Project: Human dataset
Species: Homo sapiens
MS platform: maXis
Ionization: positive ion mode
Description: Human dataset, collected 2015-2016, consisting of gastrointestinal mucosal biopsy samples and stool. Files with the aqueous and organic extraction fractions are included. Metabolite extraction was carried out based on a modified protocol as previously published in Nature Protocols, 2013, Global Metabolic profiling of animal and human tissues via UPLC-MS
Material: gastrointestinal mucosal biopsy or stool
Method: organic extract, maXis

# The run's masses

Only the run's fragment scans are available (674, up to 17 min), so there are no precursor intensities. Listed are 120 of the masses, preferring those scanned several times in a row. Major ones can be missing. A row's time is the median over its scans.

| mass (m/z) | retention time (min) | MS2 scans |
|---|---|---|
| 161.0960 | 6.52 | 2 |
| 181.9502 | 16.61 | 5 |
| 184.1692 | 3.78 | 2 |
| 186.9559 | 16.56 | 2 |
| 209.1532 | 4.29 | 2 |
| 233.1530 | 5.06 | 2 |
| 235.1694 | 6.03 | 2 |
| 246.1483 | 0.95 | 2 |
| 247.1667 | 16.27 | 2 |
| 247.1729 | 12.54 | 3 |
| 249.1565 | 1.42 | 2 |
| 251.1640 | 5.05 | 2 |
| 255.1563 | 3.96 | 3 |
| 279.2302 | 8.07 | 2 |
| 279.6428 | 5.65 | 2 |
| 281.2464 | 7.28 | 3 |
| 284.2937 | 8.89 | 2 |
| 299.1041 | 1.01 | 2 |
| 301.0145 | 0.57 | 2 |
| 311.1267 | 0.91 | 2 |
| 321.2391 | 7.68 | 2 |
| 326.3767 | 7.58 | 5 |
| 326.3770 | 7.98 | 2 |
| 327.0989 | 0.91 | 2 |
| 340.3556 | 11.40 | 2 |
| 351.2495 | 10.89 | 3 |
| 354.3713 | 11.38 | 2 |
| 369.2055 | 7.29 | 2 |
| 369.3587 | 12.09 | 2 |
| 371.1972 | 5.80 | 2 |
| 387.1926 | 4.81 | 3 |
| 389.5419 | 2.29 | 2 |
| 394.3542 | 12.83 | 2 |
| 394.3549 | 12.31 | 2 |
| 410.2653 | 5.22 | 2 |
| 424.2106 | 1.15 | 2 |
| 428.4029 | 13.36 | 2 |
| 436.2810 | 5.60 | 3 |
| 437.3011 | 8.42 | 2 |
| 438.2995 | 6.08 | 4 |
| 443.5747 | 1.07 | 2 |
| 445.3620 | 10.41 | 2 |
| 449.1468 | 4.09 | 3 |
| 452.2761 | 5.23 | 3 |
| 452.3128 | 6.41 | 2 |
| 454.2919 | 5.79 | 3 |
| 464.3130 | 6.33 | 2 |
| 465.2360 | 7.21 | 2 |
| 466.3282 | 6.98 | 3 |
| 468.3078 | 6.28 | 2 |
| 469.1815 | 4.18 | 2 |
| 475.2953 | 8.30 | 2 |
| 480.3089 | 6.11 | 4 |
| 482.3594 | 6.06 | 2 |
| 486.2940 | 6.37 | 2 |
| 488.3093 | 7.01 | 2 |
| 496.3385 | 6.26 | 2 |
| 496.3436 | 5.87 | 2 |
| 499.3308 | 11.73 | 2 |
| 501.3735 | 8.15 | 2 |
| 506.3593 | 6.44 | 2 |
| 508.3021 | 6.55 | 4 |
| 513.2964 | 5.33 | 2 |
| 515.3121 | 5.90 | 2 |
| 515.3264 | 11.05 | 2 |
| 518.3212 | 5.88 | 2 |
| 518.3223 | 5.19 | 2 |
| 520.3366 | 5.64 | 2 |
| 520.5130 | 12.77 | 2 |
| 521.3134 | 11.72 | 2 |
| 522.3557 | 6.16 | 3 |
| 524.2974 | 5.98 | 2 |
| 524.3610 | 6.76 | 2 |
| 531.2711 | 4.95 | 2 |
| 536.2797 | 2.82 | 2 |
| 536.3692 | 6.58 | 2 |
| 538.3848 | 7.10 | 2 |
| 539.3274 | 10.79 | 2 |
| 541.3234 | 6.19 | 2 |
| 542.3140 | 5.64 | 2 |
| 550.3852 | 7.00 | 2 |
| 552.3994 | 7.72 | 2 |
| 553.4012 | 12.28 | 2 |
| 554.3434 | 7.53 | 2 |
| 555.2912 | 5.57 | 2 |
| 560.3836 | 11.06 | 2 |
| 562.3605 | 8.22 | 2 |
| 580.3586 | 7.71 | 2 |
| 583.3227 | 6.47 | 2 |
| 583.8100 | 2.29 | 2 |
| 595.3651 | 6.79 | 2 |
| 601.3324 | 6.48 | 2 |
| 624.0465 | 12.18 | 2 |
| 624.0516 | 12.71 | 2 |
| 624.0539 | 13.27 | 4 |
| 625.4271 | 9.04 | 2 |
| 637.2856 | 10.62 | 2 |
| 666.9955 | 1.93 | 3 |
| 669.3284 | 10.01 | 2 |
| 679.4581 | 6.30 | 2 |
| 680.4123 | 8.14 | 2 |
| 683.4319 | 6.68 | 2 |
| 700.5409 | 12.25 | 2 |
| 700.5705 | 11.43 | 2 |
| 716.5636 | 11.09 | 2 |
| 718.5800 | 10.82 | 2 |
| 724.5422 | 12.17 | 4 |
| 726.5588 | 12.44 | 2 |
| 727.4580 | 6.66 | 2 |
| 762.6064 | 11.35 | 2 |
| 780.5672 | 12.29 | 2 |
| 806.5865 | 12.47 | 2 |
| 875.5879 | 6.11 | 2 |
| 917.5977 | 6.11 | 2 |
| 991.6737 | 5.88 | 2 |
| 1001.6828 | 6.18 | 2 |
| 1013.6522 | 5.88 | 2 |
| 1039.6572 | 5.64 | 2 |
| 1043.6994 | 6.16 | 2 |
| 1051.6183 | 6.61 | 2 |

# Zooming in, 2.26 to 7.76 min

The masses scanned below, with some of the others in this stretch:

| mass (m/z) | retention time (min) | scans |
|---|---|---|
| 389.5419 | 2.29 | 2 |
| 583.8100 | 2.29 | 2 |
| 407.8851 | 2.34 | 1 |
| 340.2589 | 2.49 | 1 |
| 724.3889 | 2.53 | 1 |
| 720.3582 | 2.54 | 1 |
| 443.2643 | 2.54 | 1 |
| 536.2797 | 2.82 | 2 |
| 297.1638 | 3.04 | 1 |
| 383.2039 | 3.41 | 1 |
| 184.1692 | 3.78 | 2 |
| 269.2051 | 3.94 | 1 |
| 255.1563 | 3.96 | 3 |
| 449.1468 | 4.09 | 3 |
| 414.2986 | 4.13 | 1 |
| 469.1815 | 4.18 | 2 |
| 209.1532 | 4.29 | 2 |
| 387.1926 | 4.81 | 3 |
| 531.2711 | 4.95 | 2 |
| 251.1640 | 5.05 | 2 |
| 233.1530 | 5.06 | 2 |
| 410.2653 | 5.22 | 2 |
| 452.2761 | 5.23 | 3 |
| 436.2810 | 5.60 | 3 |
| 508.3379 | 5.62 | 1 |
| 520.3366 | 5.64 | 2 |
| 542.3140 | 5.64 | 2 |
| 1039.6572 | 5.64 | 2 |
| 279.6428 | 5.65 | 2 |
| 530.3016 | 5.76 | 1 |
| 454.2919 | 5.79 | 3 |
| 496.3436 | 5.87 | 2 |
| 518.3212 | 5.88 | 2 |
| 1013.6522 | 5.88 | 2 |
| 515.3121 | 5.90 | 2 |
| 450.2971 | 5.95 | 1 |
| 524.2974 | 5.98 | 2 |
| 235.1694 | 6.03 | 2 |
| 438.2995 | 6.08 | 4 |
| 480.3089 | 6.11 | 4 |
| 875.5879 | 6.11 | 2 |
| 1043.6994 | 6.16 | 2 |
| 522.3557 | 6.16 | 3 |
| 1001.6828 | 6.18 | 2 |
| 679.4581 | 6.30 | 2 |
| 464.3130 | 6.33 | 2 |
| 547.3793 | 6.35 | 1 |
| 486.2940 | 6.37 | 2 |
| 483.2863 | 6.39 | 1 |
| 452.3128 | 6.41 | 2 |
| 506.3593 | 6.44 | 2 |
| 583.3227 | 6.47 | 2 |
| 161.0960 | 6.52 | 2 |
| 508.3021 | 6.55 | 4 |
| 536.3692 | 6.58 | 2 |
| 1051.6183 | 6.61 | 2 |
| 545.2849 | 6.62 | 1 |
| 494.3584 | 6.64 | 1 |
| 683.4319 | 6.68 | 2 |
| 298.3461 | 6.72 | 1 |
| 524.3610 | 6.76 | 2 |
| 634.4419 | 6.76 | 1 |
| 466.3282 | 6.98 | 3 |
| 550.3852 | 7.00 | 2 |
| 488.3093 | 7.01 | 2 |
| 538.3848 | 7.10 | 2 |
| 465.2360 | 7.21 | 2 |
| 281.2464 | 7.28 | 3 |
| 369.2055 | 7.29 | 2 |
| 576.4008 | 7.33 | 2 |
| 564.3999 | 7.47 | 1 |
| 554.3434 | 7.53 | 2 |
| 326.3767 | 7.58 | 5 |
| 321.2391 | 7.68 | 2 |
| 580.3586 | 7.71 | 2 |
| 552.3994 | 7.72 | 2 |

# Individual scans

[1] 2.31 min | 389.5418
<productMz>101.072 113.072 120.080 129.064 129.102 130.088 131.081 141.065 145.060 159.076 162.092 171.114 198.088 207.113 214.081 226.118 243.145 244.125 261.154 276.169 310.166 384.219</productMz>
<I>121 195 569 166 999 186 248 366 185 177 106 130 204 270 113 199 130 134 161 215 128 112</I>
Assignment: Fragments with one fitting formula: 159.076 C6H11N2O3+, 145.060 C5H9N2O3+, 141.065 C6H9N2O2+, 131.081 C5H11N2O2+, 120.080 C8H10N+, 113.072 C5H9N2O+.

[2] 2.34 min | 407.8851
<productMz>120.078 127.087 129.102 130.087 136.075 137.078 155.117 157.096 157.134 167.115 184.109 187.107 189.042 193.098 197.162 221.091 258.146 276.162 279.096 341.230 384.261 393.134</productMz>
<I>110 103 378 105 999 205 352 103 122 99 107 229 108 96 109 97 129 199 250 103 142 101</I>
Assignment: Fragments with one fitting formula: 157.134 C8H17N2O+, 129.102 C6H13N2O+, 127.087 C6H11N2O+.

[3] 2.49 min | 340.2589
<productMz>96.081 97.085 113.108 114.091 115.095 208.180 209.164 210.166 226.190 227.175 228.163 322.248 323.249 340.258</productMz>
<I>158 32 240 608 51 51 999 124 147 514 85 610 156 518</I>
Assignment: [M+H]+ of C18H33N3O3, probably O=C1CCCCCNC(=O)CCCCCNC(=O)CCCCCN1. (p = 0.73).
Candidates for C18H33N3O3 [M+H]+, with the chance of each:
  O=C1CCCCCNC(=O)CCCCCNC(=O)CCCCCN1: 0.73
  something else: 0.27
Fragment ions:
  m/z 96.081 C6H10N+
  m/z 113.108 C6H13N2+
  m/z 114.091 C6H12NO+
  m/z 208.180 C12H22N3+
  m/z 209.164 C12H21N2O+
  m/z 226.190 C12H24N3O+
  m/z 227.175 C12H23N2O2+
  m/z 322.248 C18H32N3O2+ (H2O lost)
  m/z 340.258 C18H34N3O3+ precursor

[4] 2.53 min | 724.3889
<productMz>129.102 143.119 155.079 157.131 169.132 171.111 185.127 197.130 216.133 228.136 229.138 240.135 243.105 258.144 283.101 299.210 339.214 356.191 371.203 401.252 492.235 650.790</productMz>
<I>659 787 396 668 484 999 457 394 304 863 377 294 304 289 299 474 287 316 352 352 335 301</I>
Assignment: Fragments with one fitting formula: 129.102 C6H13N2O+.

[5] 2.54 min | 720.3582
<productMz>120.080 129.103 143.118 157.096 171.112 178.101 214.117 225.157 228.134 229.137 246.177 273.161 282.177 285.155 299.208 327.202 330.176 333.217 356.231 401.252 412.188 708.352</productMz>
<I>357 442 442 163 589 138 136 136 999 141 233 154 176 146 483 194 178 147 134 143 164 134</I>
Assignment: Fragments with one fitting formula: 143.118 C7H15N2O+, 120.080 C8H10N+.

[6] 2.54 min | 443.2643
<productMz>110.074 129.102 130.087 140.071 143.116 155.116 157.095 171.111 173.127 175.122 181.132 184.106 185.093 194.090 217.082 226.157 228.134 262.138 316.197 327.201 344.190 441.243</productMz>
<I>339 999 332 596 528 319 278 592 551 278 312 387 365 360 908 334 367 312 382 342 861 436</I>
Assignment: Fragments with one fitting formula: 140.071 C7H10NO2+, 129.102 C6H13N2O+.

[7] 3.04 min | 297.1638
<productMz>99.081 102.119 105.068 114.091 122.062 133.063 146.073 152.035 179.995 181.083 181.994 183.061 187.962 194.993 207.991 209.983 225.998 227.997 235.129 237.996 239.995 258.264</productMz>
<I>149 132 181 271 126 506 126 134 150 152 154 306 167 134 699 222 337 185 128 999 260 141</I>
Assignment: Fragments with one fitting formula: 114.091 C6H12NO+.

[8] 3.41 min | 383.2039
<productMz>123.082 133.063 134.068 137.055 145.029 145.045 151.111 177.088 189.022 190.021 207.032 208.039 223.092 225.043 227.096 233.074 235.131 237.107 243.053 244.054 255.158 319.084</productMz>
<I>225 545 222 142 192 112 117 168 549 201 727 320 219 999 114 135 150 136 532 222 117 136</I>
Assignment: No annotation.

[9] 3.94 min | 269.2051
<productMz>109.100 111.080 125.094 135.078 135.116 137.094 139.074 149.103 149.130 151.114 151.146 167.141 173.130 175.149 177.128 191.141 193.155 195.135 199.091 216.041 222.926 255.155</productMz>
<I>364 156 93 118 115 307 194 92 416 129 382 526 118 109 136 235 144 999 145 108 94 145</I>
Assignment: Fragments with one fitting formula: 109.100 C8H13+.

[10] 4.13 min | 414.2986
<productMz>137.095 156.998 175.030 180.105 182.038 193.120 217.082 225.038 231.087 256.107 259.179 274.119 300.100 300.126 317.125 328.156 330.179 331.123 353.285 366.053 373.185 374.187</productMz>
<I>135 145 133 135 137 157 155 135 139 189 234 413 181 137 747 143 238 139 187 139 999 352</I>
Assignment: Tentative composition C26H40NO3+. Much of the strong signal is not assigned to this ion.

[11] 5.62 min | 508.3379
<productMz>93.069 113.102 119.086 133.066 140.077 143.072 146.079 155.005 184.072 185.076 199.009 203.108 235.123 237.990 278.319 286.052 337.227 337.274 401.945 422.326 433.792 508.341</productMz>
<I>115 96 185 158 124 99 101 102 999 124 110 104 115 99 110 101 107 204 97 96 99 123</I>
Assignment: Tentative composition C25H51NO7P+. (p = 0.52).
Fragment ions:
  m/z 93.069 C7H9+
  m/z 119.086 C9H11+
  m/z 184.072 C5H15NO4P+
  m/z 337.274 C21H37O3+
  m/z 422.326 C25H44NO4+
  m/z 508.341 C25H51NO7P+ precursor

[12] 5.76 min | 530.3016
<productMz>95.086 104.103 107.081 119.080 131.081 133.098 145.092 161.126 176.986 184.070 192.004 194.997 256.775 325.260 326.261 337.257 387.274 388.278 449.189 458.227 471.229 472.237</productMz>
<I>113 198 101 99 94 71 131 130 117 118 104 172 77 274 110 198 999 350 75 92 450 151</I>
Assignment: Neutral losses: C3H9N to 471.229. Fragments with one fitting formula: 131.081 C5H11N2O2+, 95.086 C7H11+.

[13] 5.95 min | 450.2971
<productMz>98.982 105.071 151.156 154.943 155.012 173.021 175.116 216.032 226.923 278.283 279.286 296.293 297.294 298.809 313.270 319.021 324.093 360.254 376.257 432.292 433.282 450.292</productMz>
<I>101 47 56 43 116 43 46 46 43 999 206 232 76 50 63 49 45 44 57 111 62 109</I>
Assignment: Tentative composition C22H45NO6P+. (p = 0.79).
Fragment ions:
  m/z 173.021 C3H10O6P+
  m/z 278.283 C19H36N+
  m/z 296.293 C19H38NO+
  m/z 360.254 C22H34NO3+

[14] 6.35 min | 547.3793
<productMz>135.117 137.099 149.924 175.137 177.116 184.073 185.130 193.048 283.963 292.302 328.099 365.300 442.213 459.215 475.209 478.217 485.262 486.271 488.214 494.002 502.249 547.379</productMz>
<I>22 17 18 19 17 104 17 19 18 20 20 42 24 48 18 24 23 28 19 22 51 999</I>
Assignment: Fragments with one fitting formula: 135.117 C10H15+.

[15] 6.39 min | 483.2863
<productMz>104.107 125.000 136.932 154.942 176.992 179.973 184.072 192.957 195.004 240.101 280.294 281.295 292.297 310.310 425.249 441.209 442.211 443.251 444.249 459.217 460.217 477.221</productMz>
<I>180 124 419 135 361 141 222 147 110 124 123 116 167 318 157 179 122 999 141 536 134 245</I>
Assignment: Fragments with one fitting formula: 104.107 C5H14NO+.

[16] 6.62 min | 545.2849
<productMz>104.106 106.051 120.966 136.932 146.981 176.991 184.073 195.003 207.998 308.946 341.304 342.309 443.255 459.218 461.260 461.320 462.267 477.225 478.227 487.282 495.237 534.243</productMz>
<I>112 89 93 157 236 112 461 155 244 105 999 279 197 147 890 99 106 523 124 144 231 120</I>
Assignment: Neutral losses: C5H8 to 477.225. Fragments with one fitting formula: 106.051 C3H8NO3+, 104.106 C5H14NO+.

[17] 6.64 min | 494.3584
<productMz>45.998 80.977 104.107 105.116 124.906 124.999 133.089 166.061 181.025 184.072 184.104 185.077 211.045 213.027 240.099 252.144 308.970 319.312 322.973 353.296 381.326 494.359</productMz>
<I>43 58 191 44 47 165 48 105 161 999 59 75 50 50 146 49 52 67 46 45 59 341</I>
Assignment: Probably LPC O-17:1, C25H52NO6P, as [M+H]+. (p = 0.76).
Fragment ions:
  m/z 104.107 C5H14NO+
  m/z 124.999 C2H6O4P+
  m/z 181.025 C5H10O5P+
  m/z 184.072 C5H15NO4P+
  m/z 240.099 C8H19NO5P+
  m/z 494.359 C25H53NO6P+ precursor

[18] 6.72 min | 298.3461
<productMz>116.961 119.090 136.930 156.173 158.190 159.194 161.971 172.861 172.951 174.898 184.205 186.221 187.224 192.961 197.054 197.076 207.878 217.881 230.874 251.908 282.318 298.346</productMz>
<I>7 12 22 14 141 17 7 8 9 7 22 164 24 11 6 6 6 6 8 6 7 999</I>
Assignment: Tentative composition C20H44N+. This scan alone may not settle the call. (p = 0.89).
Fragment ions:
  m/z 158.190 C10H24N+
  m/z 184.205 C12H26N+
  m/z 186.221 C12H28N+
  m/z 298.346 C20H44N+ precursor

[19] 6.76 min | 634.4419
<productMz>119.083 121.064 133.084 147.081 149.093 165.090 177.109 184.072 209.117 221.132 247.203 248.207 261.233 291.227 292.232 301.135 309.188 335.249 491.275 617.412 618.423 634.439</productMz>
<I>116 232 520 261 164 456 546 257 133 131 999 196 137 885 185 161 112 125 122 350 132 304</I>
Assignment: Unknown.

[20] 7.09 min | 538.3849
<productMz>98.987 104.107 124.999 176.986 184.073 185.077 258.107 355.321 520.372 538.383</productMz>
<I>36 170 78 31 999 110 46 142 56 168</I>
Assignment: Lipid: LPC 19:0 (C27H56NO7P, [M+H]+).
Fragment ions:
  m/z 104.107 C5H14NO+
  m/z 124.999 C2H6O4P+
  m/z 184.073 C5H15NO4P+
  m/z 355.321 C22H43O3+
  m/z 538.383 C27H57NO7P+ precursor

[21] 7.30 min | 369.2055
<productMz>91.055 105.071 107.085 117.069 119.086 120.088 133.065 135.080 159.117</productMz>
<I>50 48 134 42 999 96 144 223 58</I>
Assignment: Composition C23H29O4+; not identified further. (p = 0.99).
Candidates for C23H28O4 [M+H]+, with the chance of each:
  Cc1ccc(C2OCC3(CO2)COC(c2ccc(C)cc2C)OC3)c(C)c1: 0.06
  Cc1cc(C)cc(C2OCC3(CO2)COC(c2cc(C)cc(C)c2)OC3)c1: 0.05
  Cc1ccc(C2OCC3(CO2)COC(c2ccc(C)c(C)c2)OC3)cc1C (in silico): 0.05
  Cc1ccc(C)c(C2OCC3(CO2)COC(c2cc(C)ccc2C)OC3)c1: 0.04
  Cc1cccc(C)c1C1OCC2(CO1)COC(c1c(C)cccc1C)OC2: 0.03
  something else: 0.77
Fragment ions:
  m/z 91.055 C7H7+
  m/z 107.085 C8H11+
  m/z 117.069 C9H9+
  m/z 119.086 C9H11+
  m/z 133.065 C9H9O+
  m/z 135.080 C9H11O+
  m/z 159.117 C12H15+

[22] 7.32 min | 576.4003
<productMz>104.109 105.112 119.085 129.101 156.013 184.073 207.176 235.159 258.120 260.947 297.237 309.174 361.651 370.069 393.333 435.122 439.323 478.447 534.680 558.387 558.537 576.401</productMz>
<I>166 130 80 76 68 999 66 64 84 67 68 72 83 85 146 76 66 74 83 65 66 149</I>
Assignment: Ion C30H59NO7P+, likely [M+H]+ of C30H58NO7P; structure open. (p = 0.81).
Fragment ions:
  m/z 119.085 C9H11+
  m/z 184.073 C5H15NO4P+
  m/z 576.401 C30H59NO7P+ precursor

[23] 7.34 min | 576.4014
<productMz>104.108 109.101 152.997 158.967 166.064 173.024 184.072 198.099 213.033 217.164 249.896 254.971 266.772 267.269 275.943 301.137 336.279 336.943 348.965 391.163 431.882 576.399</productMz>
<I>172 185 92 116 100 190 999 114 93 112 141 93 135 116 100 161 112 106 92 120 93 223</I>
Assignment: Lipid: LPC 22:2 (C30H58NO7P, [M+H]+).
Fragment ions:
  m/z 109.101 C8H13+
  m/z 166.064 C12H8N+
  m/z 184.072 C5H15NO4P+
  m/z 267.269 C18H35O+
  m/z 576.399 C30H59NO7P+ precursor

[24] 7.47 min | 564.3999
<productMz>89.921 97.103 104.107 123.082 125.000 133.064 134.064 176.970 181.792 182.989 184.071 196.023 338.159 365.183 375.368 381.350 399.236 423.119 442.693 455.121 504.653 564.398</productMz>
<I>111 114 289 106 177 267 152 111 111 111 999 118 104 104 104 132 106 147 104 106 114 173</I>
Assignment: Tentative composition C29H59NO7P+.

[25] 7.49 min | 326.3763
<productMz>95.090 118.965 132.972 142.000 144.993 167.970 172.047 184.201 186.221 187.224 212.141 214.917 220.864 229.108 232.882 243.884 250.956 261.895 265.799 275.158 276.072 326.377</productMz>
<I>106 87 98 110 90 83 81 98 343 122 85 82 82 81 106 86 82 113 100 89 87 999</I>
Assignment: Tentative composition C22H48N+.

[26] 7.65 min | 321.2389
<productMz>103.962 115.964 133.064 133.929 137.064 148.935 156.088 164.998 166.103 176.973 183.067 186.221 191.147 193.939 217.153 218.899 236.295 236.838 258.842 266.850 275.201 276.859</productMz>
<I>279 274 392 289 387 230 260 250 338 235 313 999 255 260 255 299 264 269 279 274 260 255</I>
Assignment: Unknown.

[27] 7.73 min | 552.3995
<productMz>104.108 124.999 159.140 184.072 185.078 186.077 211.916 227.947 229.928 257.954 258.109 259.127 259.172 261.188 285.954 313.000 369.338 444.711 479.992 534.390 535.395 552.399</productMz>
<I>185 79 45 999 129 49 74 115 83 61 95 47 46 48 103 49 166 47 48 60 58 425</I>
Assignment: LPC 20:0, C28H58NO7P, [M+H]+; lysophosphatidylcholine by its class-specific fragments.
Fragment ions:
  m/z 124.999 C2H6O4P+
  m/z 184.072 C5H15NO4P+
  m/z 258.109 C8H21NO6P+
  m/z 369.338 C26H43N+•
  m/z 534.390 C28H57NO6P+ (H2O lost)
  m/z 552.399 C28H59NO7P+ precursor

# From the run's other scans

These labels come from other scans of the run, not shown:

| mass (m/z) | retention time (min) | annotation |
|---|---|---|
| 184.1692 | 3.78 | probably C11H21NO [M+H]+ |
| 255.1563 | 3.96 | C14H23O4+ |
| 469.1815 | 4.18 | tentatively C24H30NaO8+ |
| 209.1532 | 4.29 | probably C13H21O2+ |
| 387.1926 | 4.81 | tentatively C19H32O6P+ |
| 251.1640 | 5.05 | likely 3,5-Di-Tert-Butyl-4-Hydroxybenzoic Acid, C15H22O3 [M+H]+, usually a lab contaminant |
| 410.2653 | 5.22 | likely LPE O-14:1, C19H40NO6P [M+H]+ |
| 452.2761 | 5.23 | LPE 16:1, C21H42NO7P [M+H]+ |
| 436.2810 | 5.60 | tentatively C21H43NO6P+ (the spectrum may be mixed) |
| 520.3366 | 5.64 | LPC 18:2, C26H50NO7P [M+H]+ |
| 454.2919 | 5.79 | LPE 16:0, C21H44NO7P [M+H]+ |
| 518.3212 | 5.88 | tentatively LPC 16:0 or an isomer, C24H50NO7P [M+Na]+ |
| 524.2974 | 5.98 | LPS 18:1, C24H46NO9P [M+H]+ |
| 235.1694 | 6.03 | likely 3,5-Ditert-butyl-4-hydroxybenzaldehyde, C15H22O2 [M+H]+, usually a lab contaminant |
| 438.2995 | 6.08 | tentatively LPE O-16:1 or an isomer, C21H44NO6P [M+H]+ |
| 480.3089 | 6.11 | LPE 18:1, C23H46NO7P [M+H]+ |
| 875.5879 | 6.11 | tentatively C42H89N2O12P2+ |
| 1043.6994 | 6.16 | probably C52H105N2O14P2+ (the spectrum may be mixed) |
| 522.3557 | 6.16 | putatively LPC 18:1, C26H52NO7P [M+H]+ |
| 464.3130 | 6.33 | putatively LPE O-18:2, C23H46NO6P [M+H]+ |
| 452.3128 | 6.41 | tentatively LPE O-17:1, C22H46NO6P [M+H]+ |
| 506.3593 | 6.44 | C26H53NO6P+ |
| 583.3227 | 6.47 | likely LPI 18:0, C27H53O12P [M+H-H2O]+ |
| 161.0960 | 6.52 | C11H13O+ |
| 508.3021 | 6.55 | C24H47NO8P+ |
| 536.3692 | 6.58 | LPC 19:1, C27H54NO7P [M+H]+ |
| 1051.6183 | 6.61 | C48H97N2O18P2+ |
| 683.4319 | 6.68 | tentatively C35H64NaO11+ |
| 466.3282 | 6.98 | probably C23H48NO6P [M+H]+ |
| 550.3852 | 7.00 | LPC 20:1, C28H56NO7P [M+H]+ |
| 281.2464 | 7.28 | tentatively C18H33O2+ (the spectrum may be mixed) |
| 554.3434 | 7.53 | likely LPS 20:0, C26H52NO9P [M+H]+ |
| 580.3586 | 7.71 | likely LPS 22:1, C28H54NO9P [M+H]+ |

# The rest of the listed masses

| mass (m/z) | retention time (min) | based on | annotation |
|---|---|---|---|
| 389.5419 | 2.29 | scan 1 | unknown |
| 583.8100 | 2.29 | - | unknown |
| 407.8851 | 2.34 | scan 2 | unknown |
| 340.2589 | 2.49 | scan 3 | likely O=C1CCCCCNC(=O)CCCCCNC(=O)CCCCCN1, C18H33N3O3 [M+H]+, usually a lab contaminant |
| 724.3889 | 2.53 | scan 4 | unknown |
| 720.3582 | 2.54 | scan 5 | unknown |
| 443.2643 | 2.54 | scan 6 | unknown |
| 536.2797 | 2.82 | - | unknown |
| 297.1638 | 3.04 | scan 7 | unknown |
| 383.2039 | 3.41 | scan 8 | unknown |
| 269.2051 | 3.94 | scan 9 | unknown |
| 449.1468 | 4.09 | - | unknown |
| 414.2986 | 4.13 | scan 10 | tentatively C26H40NO3+ (the spectrum may be mixed) |
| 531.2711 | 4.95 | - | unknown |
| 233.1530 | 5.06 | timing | probably [M+H-H2O]+ of the molecule that gives 251.1640 (likely 3,5-Di-Tert-Butyl-4-Hydroxybenzoic Acid), usually a lab contaminant |
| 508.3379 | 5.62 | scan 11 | tentatively C25H51NO7P+ |
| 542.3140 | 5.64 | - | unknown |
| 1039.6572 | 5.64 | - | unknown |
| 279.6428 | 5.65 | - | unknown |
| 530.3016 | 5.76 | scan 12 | unknown |
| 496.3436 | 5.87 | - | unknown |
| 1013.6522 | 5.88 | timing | probably [2M+Na]+ of the molecule that gives 518.3212 (tentatively LPC 16:0 or an isomer) |
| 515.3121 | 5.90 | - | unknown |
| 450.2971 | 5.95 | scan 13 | tentatively C22H45NO6P+ |
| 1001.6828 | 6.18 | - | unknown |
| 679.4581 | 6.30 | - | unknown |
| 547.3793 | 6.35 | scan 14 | unknown |
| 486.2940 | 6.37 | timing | probably [M+Na]+ of the molecule that gives 464.3130 (putatively LPE O-18:2) |
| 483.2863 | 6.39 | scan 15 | unknown |
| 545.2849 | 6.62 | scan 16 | unknown |
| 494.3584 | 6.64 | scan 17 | likely LPC O-17:1, C25H52NO6P [M+H]+ |
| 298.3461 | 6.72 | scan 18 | tentatively C20H44N+ |
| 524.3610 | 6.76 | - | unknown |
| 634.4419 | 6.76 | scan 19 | unknown |
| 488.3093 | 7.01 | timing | probably [M+Na]+ of the molecule that gives 466.3282 (C23H48NO6P) |
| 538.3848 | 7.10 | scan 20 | LPC 19:0, C27H56NO7P [M+H]+ |
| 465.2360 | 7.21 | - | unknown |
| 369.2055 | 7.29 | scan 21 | C23H29O4+ |
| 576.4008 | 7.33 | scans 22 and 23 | LPC 22:2, C30H58NO7P [M+H]+ |
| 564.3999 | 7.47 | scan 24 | tentatively C29H59NO7P+ |
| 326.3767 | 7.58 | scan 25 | tentatively C22H48N+ |
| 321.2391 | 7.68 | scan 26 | unknown |
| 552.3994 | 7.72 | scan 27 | LPC 20:0, C28H58NO7P [M+H]+ |

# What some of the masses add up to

- At 5.05 min, 2 masses probably come from one molecule, likely 3,5-Di-Tert-Butyl-4-Hydroxybenzoic Acid (C15H22O3), usually a lab contaminant: 251.1640 [M+H]+ and 233.1530 [M+H-H2O]+.
- At 5.88 min, 2 masses probably come from one molecule, tentatively LPC 16:0 or an isomer (C24H50NO7P): 518.3212 [M+Na]+ and 1013.6522 [2M+Na]+.
- At 6.33 min, 2 masses probably come from one molecule, putatively LPE O-18:2 (C23H46NO6P): 464.3130 [M+H]+ and 486.2940 [M+Na]+.
- At 6.98 min, 2 masses probably come from one molecule, C23H48NO6P: 466.3282 [M+H]+ and 488.3093 [M+Na]+.